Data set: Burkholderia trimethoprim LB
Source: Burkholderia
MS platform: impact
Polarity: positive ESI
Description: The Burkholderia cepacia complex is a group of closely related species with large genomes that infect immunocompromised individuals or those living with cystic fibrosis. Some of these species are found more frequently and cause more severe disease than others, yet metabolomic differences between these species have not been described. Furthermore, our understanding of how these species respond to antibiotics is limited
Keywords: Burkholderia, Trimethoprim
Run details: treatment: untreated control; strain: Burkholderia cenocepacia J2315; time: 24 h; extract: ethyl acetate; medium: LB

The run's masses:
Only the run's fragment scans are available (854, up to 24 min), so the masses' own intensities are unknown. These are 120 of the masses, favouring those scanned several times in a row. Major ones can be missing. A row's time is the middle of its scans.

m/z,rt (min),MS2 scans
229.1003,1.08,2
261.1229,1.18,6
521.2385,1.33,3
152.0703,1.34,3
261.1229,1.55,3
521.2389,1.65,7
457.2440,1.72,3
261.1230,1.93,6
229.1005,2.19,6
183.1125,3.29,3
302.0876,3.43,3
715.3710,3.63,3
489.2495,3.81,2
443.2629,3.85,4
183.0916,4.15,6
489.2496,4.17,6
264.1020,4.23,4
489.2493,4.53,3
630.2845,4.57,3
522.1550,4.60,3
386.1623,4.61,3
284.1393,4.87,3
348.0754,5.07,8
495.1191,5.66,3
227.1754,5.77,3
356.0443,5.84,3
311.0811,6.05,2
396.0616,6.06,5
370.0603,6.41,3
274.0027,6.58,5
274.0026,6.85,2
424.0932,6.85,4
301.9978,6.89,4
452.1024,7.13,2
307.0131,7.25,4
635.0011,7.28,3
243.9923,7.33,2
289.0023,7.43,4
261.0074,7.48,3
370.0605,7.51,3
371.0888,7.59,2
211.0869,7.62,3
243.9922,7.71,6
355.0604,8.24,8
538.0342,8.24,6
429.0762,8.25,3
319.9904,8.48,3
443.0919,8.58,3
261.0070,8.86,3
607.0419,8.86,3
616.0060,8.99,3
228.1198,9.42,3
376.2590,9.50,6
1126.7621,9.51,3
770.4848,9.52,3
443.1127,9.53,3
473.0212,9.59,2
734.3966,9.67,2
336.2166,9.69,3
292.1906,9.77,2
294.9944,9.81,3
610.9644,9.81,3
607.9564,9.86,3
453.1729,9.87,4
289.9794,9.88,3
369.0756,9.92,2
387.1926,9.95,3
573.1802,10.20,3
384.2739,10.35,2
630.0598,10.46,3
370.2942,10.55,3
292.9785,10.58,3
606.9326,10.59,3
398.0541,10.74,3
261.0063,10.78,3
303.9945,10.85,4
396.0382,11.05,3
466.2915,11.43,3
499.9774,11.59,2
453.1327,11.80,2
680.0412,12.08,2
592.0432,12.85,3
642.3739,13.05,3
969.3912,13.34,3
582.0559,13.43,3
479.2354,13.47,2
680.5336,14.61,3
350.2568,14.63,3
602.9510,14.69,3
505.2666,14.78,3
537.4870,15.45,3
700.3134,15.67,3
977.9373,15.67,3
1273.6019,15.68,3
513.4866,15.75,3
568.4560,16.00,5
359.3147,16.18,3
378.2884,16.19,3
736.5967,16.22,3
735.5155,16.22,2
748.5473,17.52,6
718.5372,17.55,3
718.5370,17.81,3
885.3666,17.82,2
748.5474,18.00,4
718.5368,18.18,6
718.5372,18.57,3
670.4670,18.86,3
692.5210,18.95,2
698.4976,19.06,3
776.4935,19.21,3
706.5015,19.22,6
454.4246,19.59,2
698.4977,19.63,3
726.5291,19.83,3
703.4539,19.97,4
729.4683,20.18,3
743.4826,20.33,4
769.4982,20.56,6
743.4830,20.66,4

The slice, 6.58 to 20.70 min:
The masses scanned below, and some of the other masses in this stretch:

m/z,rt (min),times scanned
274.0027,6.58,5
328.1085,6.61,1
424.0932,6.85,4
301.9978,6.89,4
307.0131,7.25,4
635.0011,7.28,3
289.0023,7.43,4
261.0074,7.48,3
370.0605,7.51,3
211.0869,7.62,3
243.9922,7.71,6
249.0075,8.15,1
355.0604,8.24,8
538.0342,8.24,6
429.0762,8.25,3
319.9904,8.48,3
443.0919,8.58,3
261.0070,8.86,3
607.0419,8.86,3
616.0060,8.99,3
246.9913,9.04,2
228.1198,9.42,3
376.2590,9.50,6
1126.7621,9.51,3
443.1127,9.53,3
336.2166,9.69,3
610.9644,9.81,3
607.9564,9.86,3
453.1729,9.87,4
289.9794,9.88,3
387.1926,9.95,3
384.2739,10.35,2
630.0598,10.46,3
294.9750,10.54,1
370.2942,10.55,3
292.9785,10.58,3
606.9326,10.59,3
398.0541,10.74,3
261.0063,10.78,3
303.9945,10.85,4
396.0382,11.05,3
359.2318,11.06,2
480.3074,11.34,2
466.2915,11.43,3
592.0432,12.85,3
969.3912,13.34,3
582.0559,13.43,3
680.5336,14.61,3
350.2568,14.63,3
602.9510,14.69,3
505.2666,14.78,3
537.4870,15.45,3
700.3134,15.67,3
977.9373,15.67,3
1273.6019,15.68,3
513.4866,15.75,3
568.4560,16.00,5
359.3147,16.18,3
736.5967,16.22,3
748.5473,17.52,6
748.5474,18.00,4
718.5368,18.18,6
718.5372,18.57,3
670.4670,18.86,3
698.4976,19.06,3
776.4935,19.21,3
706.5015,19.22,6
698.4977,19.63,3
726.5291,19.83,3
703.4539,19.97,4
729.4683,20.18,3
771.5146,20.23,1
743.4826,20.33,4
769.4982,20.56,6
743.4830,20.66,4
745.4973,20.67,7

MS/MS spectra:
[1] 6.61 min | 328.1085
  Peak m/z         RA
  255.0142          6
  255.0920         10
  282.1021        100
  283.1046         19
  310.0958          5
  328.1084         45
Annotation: Likely formula C20H13N3O2 ([M+H]+, ion C20H14N3O2+).
Ranked candidates for C20H13N3O2 [M+H]+: 1-(1H-indol-3-yl)-9H-pyrido[3,4-b]indole-3-carboxylic acid, O=C(O)c1cc2c([nH]c3ccccc32)c(-c2c[nH]c3ccccc23)n1 0.27; Bisindolylmaleimide, O=C1N=C(O)C(c2c[nH]c3ccccc23)=C1c1c[nH]c2ccccc12 0.07; 5,8-diphenylpyrido[3,4-d]pyridazine-7-carboxylic acid, O=C(O)c1nc(-c2ccccc2)c2cnncc2c1-c1ccccc1 0.05; O=C1NC(O)c2c1c1c3ccccc3[nH]c1c1[nH]c3ccccc3c21 0.03; other 0.58
Peak assignments: 328.1084 = C20H14N3O2+ precursor; 310.0958 = C20H12N3O+ (H2O lost); 282.1021 = C19H12N3+ (CH2O2 lost); 255.0920 = C18H11N2+ (C2H3NO2 lost)

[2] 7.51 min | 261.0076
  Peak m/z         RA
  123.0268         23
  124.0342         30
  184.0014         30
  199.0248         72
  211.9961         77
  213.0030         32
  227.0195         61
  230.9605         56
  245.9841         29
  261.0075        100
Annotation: The ion is C10H13O2S3+. Class: Organooxygen compounds.
Peak assignments: 261.0075 = C10H13O2S3+ precursor; 245.9841 = C9H10O2S3+•; 230.9605 = C8H7O2S3+ (C2H6 lost); 227.0195 = C10H11O2S2+ (H2S lost); 213.0030 = C9H9O2S2+ (CH4S lost); 211.9961 = C9H8O2S2+•; 199.0248 = C9H11OS2+ (CH2OS lost); 184.0014 = C8H8OS2+•; 124.0342 = C7H8S+•; 123.0268 = C7H7S+ (C3H6O2S2 lost)

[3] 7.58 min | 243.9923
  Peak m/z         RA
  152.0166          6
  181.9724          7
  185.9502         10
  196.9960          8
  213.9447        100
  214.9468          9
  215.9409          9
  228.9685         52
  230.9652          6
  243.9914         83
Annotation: Likely formula C9H9NOS3 ([M+H]+, ion C9H10NOS3+).
Ranked candidates for C9H9NOS3 [M+H]+: CSc1nc2ccc(O)c(SC)c2s1 (in silico) 0.08; CSc1cc(O)c2nc(SC)sc2c1 (in silico) 0.05; CSc1nc2c(SC)cc(O)cc2s1 (in silico) 0.03; other 0.84
Peak assignments: 243.9914 = C9H10NOS3+ precursor; 228.9685 = C8H7NOS3+•; 213.9447 = C7H4NOS3+ (C2H6 lost); 185.9502 = C6H4NS3+ (C3H6O lost); 181.9724 = C7H4NOS2+ (C2H6S lost); 152.0166 = C7H6NOS+ (C2H4S2 lost)

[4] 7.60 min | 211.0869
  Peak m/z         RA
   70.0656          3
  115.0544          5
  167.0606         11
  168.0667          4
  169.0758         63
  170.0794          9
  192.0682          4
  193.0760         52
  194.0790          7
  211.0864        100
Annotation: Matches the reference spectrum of 1-acetyl beta carboline. Formula C13H10N2O, ion [M+H]+, structure CC(=O)c1nccc2c1[nH]c1ccccc12. Belongs to Alkaloids and derivatives / Harmala alkaloids.
Peak assignments: 211.0864 = C13H11N2O+ precursor; 193.0760 = C13H9N2+ (H2O lost); 169.0758 = C11H9N2+ (C2H2O lost); 167.0606 = C11H7N2+ (C2H4O lost)

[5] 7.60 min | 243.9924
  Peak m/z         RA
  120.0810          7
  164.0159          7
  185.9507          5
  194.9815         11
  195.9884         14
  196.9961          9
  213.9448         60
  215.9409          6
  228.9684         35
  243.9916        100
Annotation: Likely formula C9H9NOS3 ([M+H]+, ion C9H10NOS3+).
Ranked candidates for C9H9NOS3 [M+H]+: CSc1nc2ccc(O)c(SC)c2s1 (in silico) 0.08; CSc1cc(O)c2nc(SC)sc2c1 (in silico) 0.05; CSc1nc2c(SC)cc(O)cc2s1 (in silico) 0.03; other 0.84
Peak assignments: 243.9916 = C9H10NOS3+ precursor; 228.9684 = C8H7NOS3+•; 213.9448 = C7H4NOS3+ (C2H6 lost); 196.9961 = C8H7NOS2+•; 195.9884 = C8H6NOS2+ (CH4S lost); 194.9815 = C8H5NOS2+•; 185.9507 = C6H4NS3+ (C3H6O lost); 164.0159 = C8H6NOS+ (CH4S2 lost); 120.0810 = C8H10N+ (COS3 lost)

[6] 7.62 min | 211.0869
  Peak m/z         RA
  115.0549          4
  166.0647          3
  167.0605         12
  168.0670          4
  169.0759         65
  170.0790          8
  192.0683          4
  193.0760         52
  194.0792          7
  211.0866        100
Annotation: Neutral formula C13H10N2O ([M+H]+); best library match 1-acetyl beta carboline, SMILES CC(=O)c1nccc2c1[nH]c1ccccc12. Compound class: Harmala alkaloids.
Peak assignments: 211.0866 = C13H11N2O+ precursor; 193.0760 = C13H9N2+ (H2O lost); 169.0759 = C11H9N2+ (C2H2O lost); 167.0605 = C11H7N2+ (C2H4O lost); 166.0647 = C12H8N+ (CH3NO lost)

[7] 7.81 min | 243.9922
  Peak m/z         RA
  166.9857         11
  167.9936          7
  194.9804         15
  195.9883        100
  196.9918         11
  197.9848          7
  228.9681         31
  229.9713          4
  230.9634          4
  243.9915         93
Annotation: Likely formula C9H9NOS3 ([M+H]+, ion C9H10NOS3+). Class: Benzothiazoles.
Ranked candidates for C9H9NOS3 [M+H]+: CSc1c(O)cc2scnc2c1SC (in silico) 0.07; CSc1nc2ccc(O)c(SC)c2s1 (in silico) 0.04; other 0.89
Peak assignments: 243.9915 = C9H10NOS3+ precursor; 228.9681 = C8H7NOS3+•; 195.9883 = C8H6NOS2+ (CH4S lost); 194.9804 = C8H5NOS2+•; 167.9936 = C7H6NS2+ (C2H4OS lost); 166.9857 = C7H5NS2+•

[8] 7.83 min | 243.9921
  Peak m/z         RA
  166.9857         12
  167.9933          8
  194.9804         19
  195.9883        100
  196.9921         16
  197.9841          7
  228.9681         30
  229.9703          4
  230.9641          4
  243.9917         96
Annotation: Likely formula C9H9NOS3 ([M+H]+, ion C9H10NOS3+). Class: Benzothiazoles.
Ranked candidates for C9H9NOS3 [M+H]+: CSc1c(O)cc2scnc2c1SC (in silico) 0.07; CSc1nc2ccc(O)c(SC)c2s1 (in silico) 0.04; other 0.89
Peak assignments: 243.9917 = C9H10NOS3+ precursor; 228.9681 = C8H7NOS3+•; 195.9883 = C8H6NOS2+ (CH4S lost); 194.9804 = C8H5NOS2+•; 167.9933 = C7H6NS2+ (C2H4OS lost); 166.9857 = C7H5NS2+•

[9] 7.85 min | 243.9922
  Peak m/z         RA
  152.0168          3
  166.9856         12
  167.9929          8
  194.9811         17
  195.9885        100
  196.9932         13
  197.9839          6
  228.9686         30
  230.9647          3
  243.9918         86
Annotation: Likely formula C9H9NOS3 ([M+H]+, ion C9H10NOS3+). Class: Benzothiazoles.
Ranked candidates for C9H9NOS3 [M+H]+: CSc1c(O)cc2scnc2c1SC (in silico) 0.07; CSc1nc2ccc(O)c(SC)c2s1 (in silico) 0.04; other 0.89
Peak assignments: 243.9918 = C9H10NOS3+ precursor; 228.9686 = C8H7NOS3+•; 195.9885 = C8H6NOS2+ (CH4S lost); 194.9811 = C8H5NOS2+•; 167.9929 = C7H6NS2+ (C2H4OS lost); 166.9856 = C7H5NS2+•

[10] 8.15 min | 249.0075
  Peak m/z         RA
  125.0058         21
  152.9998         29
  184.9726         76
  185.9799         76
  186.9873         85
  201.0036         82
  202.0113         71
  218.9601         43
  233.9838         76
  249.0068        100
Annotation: Likely formula C9H12O2S3 ([M+H]+, ion C9H13O2S3+). Class: Phenols.
Peak assignments: 249.0068 = C9H13O2S3+ precursor; 233.9838 = C8H10O2S3+•; 218.9601 = C7H7O2S3+ (C2H6 lost); 202.0113 = C8H10O2S2+•; 201.0036 = C8H9O2S2+ (CH4S lost); 186.9873 = C7H7O2S2+ (C2H6S lost); 185.9799 = C7H6O2S2+•; 184.9726 = C7H5O2S2+; 152.9998 = C7H5O2S+; 125.0058 = C6H5OS+ (C3H8OS2 lost)

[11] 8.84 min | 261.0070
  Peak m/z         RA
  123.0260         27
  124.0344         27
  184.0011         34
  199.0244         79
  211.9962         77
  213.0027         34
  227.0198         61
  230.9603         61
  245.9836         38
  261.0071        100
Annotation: The ion is C10H13O2S3+.
Peak assignments: 261.0071 = C10H13O2S3+ precursor; 245.9836 = C9H10O2S3+•; 230.9603 = C8H7O2S3+ (C2H6 lost); 227.0198 = C10H11O2S2+ (H2S lost); 213.0027 = C9H9O2S2+ (CH4S lost); 211.9962 = C9H8O2S2+•; 199.0244 = C9H11OS2+ (CH2OS lost); 184.0011 = C8H8OS2+•; 124.0344 = C7H8S+•; 123.0260 = C7H7S+ (C3H6O2S2 lost)

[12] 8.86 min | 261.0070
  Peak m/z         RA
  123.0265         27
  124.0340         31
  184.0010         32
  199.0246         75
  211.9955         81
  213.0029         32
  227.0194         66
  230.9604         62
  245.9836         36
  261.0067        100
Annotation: The ion is C10H13O2S3+.
Peak assignments: 261.0067 = C10H13O2S3+ precursor; 245.9836 = C9H10O2S3+•; 230.9604 = C8H7O2S3+ (C2H6 lost); 227.0194 = C10H11O2S2+ (H2S lost); 213.0029 = C9H9O2S2+ (CH4S lost); 211.9955 = C9H8O2S2+•; 199.0246 = C9H11OS2+ (CH2OS lost); 184.0010 = C8H8OS2+•; 124.0340 = C7H8S+•; 123.0265 = C7H7S+ (C3H6O2S2 lost)

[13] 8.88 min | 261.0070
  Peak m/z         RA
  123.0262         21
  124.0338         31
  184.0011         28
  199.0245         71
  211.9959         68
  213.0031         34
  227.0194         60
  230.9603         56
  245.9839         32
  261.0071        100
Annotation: The ion is C10H13O2S3+. Class: Organooxygen compounds.
Peak assignments: 261.0071 = C10H13O2S3+ precursor; 245.9839 = C9H10O2S3+•; 230.9603 = C8H7O2S3+ (C2H6 lost); 227.0194 = C10H11O2S2+ (H2S lost); 213.0031 = C9H9O2S2+ (CH4S lost); 211.9959 = C9H8O2S2+•; 199.0245 = C9H11OS2+ (CH2OS lost); 184.0011 = C8H8OS2+•; 124.0338 = C7H8S+•; 123.0262 = C7H7S+ (C3H6O2S2 lost)

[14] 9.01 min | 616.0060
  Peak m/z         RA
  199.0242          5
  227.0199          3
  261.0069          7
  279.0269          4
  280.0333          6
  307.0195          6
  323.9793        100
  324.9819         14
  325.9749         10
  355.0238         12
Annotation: Reads as inorganic or metal-containing ion.

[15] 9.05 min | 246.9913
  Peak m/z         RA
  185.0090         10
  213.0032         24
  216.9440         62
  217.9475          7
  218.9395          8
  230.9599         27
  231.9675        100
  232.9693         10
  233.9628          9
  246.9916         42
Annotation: C9H10O2S3, [M+H]+, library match (level 2). SMILES CSC1=CC(=O)C(SC)=C(SC)C1=O.
Peak assignments: 246.9916 = C9H11O2S3+ precursor; 231.9675 = C8H8O2S3+•; 230.9599 = C8H7O2S3+ (CH4 lost); 216.9440 = C7H5O2S3+ (C2H6 lost); 213.0032 = C9H9O2S2+ (H2S lost); 185.0090 = C8H9OS2+ (CH2OS lost)

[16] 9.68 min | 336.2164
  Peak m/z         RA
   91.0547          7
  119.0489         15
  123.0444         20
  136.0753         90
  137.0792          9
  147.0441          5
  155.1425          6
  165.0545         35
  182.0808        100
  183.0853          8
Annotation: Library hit: C10:0 N-Acyl Tyrosine; C19H29NO4; [M+H]+; CCCCCCCCCC(=O)NC(Cc1ccc(O)cc1)C(=O)O.
Peak assignments: 182.0808 = C9H12NO3+ from *NC(Cc1ccc(O)cc1)C(=O)O; 165.0545 = C9H9O3+ from *C(Cc1ccc(O)cc1)C(=O)O; 155.1425 = C10H19O+ from *C(=O)CCCCCCCCC; 147.0441 = C9H7O2+ (C10H23NO2 lost); 136.0753 = C8H10NO+ tyrosine immonium; 123.0444 = C7H7O2+; 119.0489 = C8H7O+; 91.0547 = C7H7+ benzyl/tropylium

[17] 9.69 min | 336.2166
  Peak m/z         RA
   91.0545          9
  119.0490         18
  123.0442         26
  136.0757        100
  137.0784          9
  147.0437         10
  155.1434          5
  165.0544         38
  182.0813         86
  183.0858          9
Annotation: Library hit: C10:0 N-Acyl Tyrosine; C19H29NO4; [M+H]+; CCCCCCCCCC(=O)NC(Cc1ccc(O)cc1)C(=O)O.
Peak assignments: 182.0813 = C9H12NO3+ from *NC(Cc1ccc(O)cc1)C(=O)O; 165.0544 = C9H9O3+ from *C(Cc1ccc(O)cc1)C(=O)O; 155.1434 = C10H19O+ from *C(=O)CCCCCCCCC; 147.0437 = C9H7O2+ (C10H23NO2 lost); 136.0757 = C8H10NO+ tyrosine immonium; 123.0442 = C7H7O2+; 119.0490 = C8H7O+; 91.0545 = C7H7+ benzyl/tropylium

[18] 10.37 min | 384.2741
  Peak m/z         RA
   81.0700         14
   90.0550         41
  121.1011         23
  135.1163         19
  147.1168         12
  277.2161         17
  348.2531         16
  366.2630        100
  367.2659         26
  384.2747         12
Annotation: Likely formula C21H37NO5 ([M+H]+, ion C21H38NO5+).
Peak assignments: 384.2747 = C21H38NO5+ precursor; 366.2630 = C21H36NO4+ (H2O lost); 348.2531 = C21H34NO3+ (2 H2O lost); 277.2161 = C18H29O2+ (C3H9NO3 lost); 147.1168 = C11H15+; 135.1163 = C10H15+; 121.1011 = C9H13+; 90.0550 = C3H8NO2+; 81.0700 = C6H9+

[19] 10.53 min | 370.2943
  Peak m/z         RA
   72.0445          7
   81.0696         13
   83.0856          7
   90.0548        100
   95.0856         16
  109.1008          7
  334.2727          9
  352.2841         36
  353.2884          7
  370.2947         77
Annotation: The ion is C21H40NO4+.
Peak assignments: 370.2947 = C21H40NO4+ precursor; 352.2841 = C21H38NO3+ (H2O lost); 334.2727 = C21H36NO2+ (2 H2O lost); 109.1008 = C8H13+; 95.0856 = C7H11+; 90.0548 = C3H8NO2+; 83.0856 = C6H11+; 81.0696 = C6H9+; 72.0445 = C3H6NO+

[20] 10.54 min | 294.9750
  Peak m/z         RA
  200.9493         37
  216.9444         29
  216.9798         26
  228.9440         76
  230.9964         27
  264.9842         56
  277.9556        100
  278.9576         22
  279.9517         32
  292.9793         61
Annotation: Reads as inorganic or metal-containing ion.

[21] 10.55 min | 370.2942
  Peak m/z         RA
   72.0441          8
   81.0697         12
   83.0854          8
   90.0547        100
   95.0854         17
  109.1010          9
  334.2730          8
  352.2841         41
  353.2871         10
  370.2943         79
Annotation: The ion is C21H40NO4+.
Peak assignments: 370.2943 = C21H40NO4+ precursor; 352.2841 = C21H38NO3+ (H2O lost); 334.2730 = C21H36NO2+ (2 H2O lost); 109.1010 = C8H13+; 95.0854 = C7H11+; 90.0547 = C3H8NO2+; 83.0854 = C6H11+; 81.0697 = C6H9+; 72.0441 = C3H6NO+

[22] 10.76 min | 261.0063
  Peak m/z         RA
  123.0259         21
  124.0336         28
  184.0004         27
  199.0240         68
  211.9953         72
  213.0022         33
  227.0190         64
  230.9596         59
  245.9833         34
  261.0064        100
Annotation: The ion is C10H13O2S3+. Class: Organooxygen compounds.
Peak assignments: 261.0064 = C10H13O2S3+ precursor; 245.9833 = C9H10O2S3+•; 230.9596 = C8H7O2S3+ (C2H6 lost); 227.0190 = C10H11O2S2+ (H2S lost); 211.9953 = C9H8O2S2+•; 199.0240 = C9H11OS2+ (CH2OS lost); 184.0004 = C8H8OS2+•; 124.0336 = C7H8S+•; 123.0259 = C7H7S+ (C3H6O2S2 lost)

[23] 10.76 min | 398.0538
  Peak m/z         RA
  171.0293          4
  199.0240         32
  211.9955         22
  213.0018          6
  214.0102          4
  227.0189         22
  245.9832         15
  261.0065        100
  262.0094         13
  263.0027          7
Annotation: Formula C16H15NO9S ([M+H]+), rings plus double bonds: 10. No structure assigned.
Peak assignments: 261.0065 = C9H9O7S+ (C7H7NO2 lost); 245.9832 = C8H6O7S+•; 227.0189 = C9H7O7+ (C7H9NO2S lost); 199.0240 = C8H7O6+ (C8H9NO3S lost)

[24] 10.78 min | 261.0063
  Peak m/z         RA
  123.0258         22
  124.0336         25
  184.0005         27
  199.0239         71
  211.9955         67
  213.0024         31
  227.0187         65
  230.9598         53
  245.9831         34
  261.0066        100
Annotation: The ion is C10H13O2S3+.
Peak assignments: 261.0066 = C10H13O2S3+ precursor; 245.9831 = C9H10O2S3+•; 230.9598 = C8H7O2S3+ (C2H6 lost); 227.0187 = C10H11O2S2+ (H2S lost); 211.9955 = C9H8O2S2+•; 199.0239 = C9H11OS2+ (CH2OS lost); 184.0005 = C8H8OS2+•; 124.0336 = C7H8S+•; 123.0258 = C7H7S+ (C3H6O2S2 lost)

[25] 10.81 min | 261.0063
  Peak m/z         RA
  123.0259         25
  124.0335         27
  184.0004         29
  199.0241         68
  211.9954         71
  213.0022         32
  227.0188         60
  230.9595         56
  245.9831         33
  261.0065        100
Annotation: The ion is C10H13O2S3+. Class: Organooxygen compounds.
Peak assignments: 261.0065 = C10H13O2S3+ precursor; 245.9831 = C9H10O2S3+•; 230.9595 = C8H7O2S3+ (C2H6 lost); 227.0188 = C10H11O2S2+ (H2S lost); 211.9954 = C9H8O2S2+•; 199.0241 = C9H11OS2+ (CH2OS lost); 184.0004 = C8H8OS2+•; 124.0335 = C7H8S+•; 123.0259 = C7H7S+ (C3H6O2S2 lost)

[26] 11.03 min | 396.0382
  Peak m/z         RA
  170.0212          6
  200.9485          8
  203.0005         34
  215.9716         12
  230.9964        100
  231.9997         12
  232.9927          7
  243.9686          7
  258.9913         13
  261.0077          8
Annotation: Level 4: C16H14NO9S+.
Peak assignments: 258.9913 = C9H7O7S+ (C7H7NO2 lost); 232.9927 = C7H5O9+ (C9H9NS lost); 230.9964 = C8H7O6S+ (C8H7NO3 lost); 215.9716 = C7H4O6S+•; 203.0005 = C7H7O5S+ (C9H7NO4 lost)

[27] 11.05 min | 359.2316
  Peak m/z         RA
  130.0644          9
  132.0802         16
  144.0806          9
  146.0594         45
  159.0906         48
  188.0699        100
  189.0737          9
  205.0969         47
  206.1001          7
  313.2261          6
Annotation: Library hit: C10:0 N-Acyl Tryptophan; C21H30N2O3; [M+H]+; CCCCCCCCCC(=O)NC(Cc1c[nH]c2ccccc12)C(=O)O.
Peak assignments: 313.2261 = C20H29N2O+ (CH2O2 lost); 205.0969 = C11H13N2O2+ from *NC(Cc1c[nH]c2ccccc12)C(=O)O; 188.0699 = C11H10NO2+ from *C(Cc1c[nH]c2ccccc12)C(=O)O; 159.0906 = C10H11N2+ tryptophan immonium; 146.0594 = C9H8NO+; 144.0806 = C10H10N+; 132.0802 = C9H10N+ from *Cc1c[nH]c2ccccc12; 130.0644 = C9H8N+ indolylmethyl (quinolinium)

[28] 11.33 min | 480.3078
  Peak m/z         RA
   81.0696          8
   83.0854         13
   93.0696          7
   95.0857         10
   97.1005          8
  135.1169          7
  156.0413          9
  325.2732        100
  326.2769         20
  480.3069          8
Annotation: The ion is C23H47NO7P+. Class: Glycerophospholipids.
Peak assignments: 480.3069 = C23H47NO7P+ precursor; 325.2732 = C20H37O3+ (C3H10NO4P lost); 156.0413 = C3H11NO4P+; 135.1169 = C10H15+; 97.1005 = C7H13+; 95.0857 = C7H11+; 93.0696 = C7H9+; 83.0854 = C6H11+; 81.0696 = C6H9+

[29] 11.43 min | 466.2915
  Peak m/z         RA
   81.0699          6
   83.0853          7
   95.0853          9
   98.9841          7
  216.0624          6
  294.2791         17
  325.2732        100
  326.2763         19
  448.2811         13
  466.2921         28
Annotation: lysophosphatidylethanolamine; LPE 17:1; C22H44NO7P; [M+H]+. The chain is known only by its carbons and double bonds.
Peak assignments: 466.2921 = C22H45NO7P+ precursor; 448.2811 = C22H43NO6P+ (H2O lost); 325.2732 = C20H37O3+ (C2H8NO4P lost); 294.2791 = C19H36NO+ (C3H9O6P lost); 216.0624 = C5H15NO6P+; 98.9841 = H4O4P+; 95.0853 = C7H11+; 83.0853 = C6H11+; 81.0699 = C6H9+

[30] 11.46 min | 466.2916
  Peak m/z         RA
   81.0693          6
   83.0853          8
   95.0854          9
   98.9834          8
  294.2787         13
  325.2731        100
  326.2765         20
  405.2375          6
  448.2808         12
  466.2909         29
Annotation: Lipid: LPE 17:1 (C22H44NO7P, [M+H]+).
Peak assignments: 466.2909 = C22H45NO7P+ precursor; 448.2808 = C22H43NO6P+ (H2O lost); 405.2375 = C20H38O6P+ (C2H7NO lost); 325.2731 = C20H37O3+ (C2H8NO4P lost); 294.2787 = C19H36NO+ (C3H9O6P lost); 98.9834 = H4O4P+; 95.0854 = C7H11+; 83.0853 = C6H11+; 81.0693 = C6H9+

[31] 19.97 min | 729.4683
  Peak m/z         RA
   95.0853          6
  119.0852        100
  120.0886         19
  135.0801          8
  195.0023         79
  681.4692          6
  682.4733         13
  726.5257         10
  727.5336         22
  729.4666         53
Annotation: Likely formula C37H71O10P ([M+Na]+, ion C37H71NaO10P+). Class: Glycerophospholipids. This scan alone may not settle the call.
Peak assignments: 729.4666 = C37H71NaO10P+ precursor; 195.0023 = C3H9NaO6P+; 135.0801 = C9H11O+; 119.0852 = C9H11+; 95.0853 = C7H11+

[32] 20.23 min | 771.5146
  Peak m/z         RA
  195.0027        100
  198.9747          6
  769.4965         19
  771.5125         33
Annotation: Ion formula probably C40H77NaO10P+.
Peak assignments: 771.5125 = C40H77NaO10P+ precursor; 195.0027 = C3H9NaO6P+

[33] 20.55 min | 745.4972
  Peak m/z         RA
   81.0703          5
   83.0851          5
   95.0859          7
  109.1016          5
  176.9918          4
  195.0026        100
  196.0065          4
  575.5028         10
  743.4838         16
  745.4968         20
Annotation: C38H75O10P, [M+Na]+: PG 32:0 or an isomer (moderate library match). (phosphatidylglycerol (or its isomer BMP)).
Peak assignments: 745.4968 = C38H75NaO10P+ precursor; 195.0026 = C3H9NaO6P+; 176.9918 = C3H7NaO5P+; 109.1016 = C8H13+; 95.0859 = C7H11+; 83.0851 = C6H11+; 81.0703 = C6H9+

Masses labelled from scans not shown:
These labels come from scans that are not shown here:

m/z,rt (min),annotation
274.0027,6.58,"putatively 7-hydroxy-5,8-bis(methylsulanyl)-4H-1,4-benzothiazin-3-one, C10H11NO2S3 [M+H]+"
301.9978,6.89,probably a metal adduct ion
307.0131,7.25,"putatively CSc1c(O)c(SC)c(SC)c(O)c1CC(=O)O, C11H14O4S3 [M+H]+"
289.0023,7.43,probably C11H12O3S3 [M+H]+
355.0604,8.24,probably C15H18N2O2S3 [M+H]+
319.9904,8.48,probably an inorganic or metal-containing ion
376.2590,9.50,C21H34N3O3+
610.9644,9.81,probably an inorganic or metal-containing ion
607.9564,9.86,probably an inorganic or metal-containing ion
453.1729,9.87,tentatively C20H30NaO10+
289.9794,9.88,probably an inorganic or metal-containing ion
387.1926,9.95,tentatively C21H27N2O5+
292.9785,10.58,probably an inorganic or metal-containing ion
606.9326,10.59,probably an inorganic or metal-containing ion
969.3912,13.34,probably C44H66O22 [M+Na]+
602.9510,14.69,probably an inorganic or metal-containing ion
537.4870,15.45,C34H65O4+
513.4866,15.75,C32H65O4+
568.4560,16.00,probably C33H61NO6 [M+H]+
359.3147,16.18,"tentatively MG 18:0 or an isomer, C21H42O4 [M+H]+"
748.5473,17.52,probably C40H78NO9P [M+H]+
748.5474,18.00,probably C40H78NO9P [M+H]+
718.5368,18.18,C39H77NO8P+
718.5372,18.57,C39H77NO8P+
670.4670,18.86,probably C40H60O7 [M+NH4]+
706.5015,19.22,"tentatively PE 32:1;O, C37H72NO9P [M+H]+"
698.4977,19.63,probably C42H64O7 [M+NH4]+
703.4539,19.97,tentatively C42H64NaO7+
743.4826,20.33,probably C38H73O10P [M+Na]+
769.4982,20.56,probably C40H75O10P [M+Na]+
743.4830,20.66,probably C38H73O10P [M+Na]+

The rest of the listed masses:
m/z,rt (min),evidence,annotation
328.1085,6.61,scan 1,probably C20H13N3O2 [M+H]+
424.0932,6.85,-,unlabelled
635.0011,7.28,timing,probably [2M+Na]+ of the molecule that gives 307.0131 (putatively CSc1c(O)c(SC)c(SC)c(O)c1CC(=O)O)
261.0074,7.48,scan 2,C10H13O2S3+
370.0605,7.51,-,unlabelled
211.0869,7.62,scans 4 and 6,"putatively 1-acetyl beta carboline, C13H10N2O [M+H]+"
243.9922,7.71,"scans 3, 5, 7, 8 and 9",probably C9H9NOS3 [M+H]+
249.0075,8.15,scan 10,probably C9H12O2S3 [M+H]+
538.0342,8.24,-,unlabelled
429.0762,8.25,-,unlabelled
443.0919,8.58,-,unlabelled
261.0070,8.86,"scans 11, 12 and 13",C10H13O2S3+
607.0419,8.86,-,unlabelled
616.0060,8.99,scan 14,probably an inorganic or metal-containing ion
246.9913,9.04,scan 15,"putatively CSC1=CC(=O)C(SC)=C(SC)C1=O, C9H10O2S3 [M+H]+"
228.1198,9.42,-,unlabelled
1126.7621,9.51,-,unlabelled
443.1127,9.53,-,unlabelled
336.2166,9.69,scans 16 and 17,"putatively C10:0 N-Acyl Tyrosine, C19H29NO4 [M+H]+"
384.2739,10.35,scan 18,probably C21H37NO5 [M+H]+
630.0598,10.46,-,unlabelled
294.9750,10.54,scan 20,probably an inorganic or metal-containing ion
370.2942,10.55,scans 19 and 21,C21H40NO4+
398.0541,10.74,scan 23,probably C16H15NO9S [M+H]+
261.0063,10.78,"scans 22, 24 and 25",C10H13O2S3+
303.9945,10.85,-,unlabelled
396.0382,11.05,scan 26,C16H14NO9S+
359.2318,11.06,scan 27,"putatively C10:0 N-Acyl Tryptophan, C21H30N2O3 [M+H]+"
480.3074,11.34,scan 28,C23H47NO7P+
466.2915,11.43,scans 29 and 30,"LPE 17:1, C22H44NO7P [M+H]+"
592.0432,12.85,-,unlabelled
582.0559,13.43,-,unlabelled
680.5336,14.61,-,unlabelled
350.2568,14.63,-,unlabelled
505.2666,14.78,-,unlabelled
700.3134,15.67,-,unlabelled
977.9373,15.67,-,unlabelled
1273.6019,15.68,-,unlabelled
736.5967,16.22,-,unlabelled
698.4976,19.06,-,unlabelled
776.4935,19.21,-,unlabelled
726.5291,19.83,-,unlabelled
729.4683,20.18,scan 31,probably C37H71O10P [M+Na]+
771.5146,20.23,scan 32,tentatively C40H77NaO10P+
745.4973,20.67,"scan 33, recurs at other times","tentatively PG 32:0 or an isomer, C38H75O10P [M+Na]+ (perhaps background, or a peak's tail)"

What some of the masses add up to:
- At 7.25 min, 2 masses probably come from one molecule, putatively CSc1c(O)c(SC)c(SC)c(O)c1CC(=O)O (C11H14O4S3): 307.0131 [M+H]+ and 635.0011 [2M+Na]+.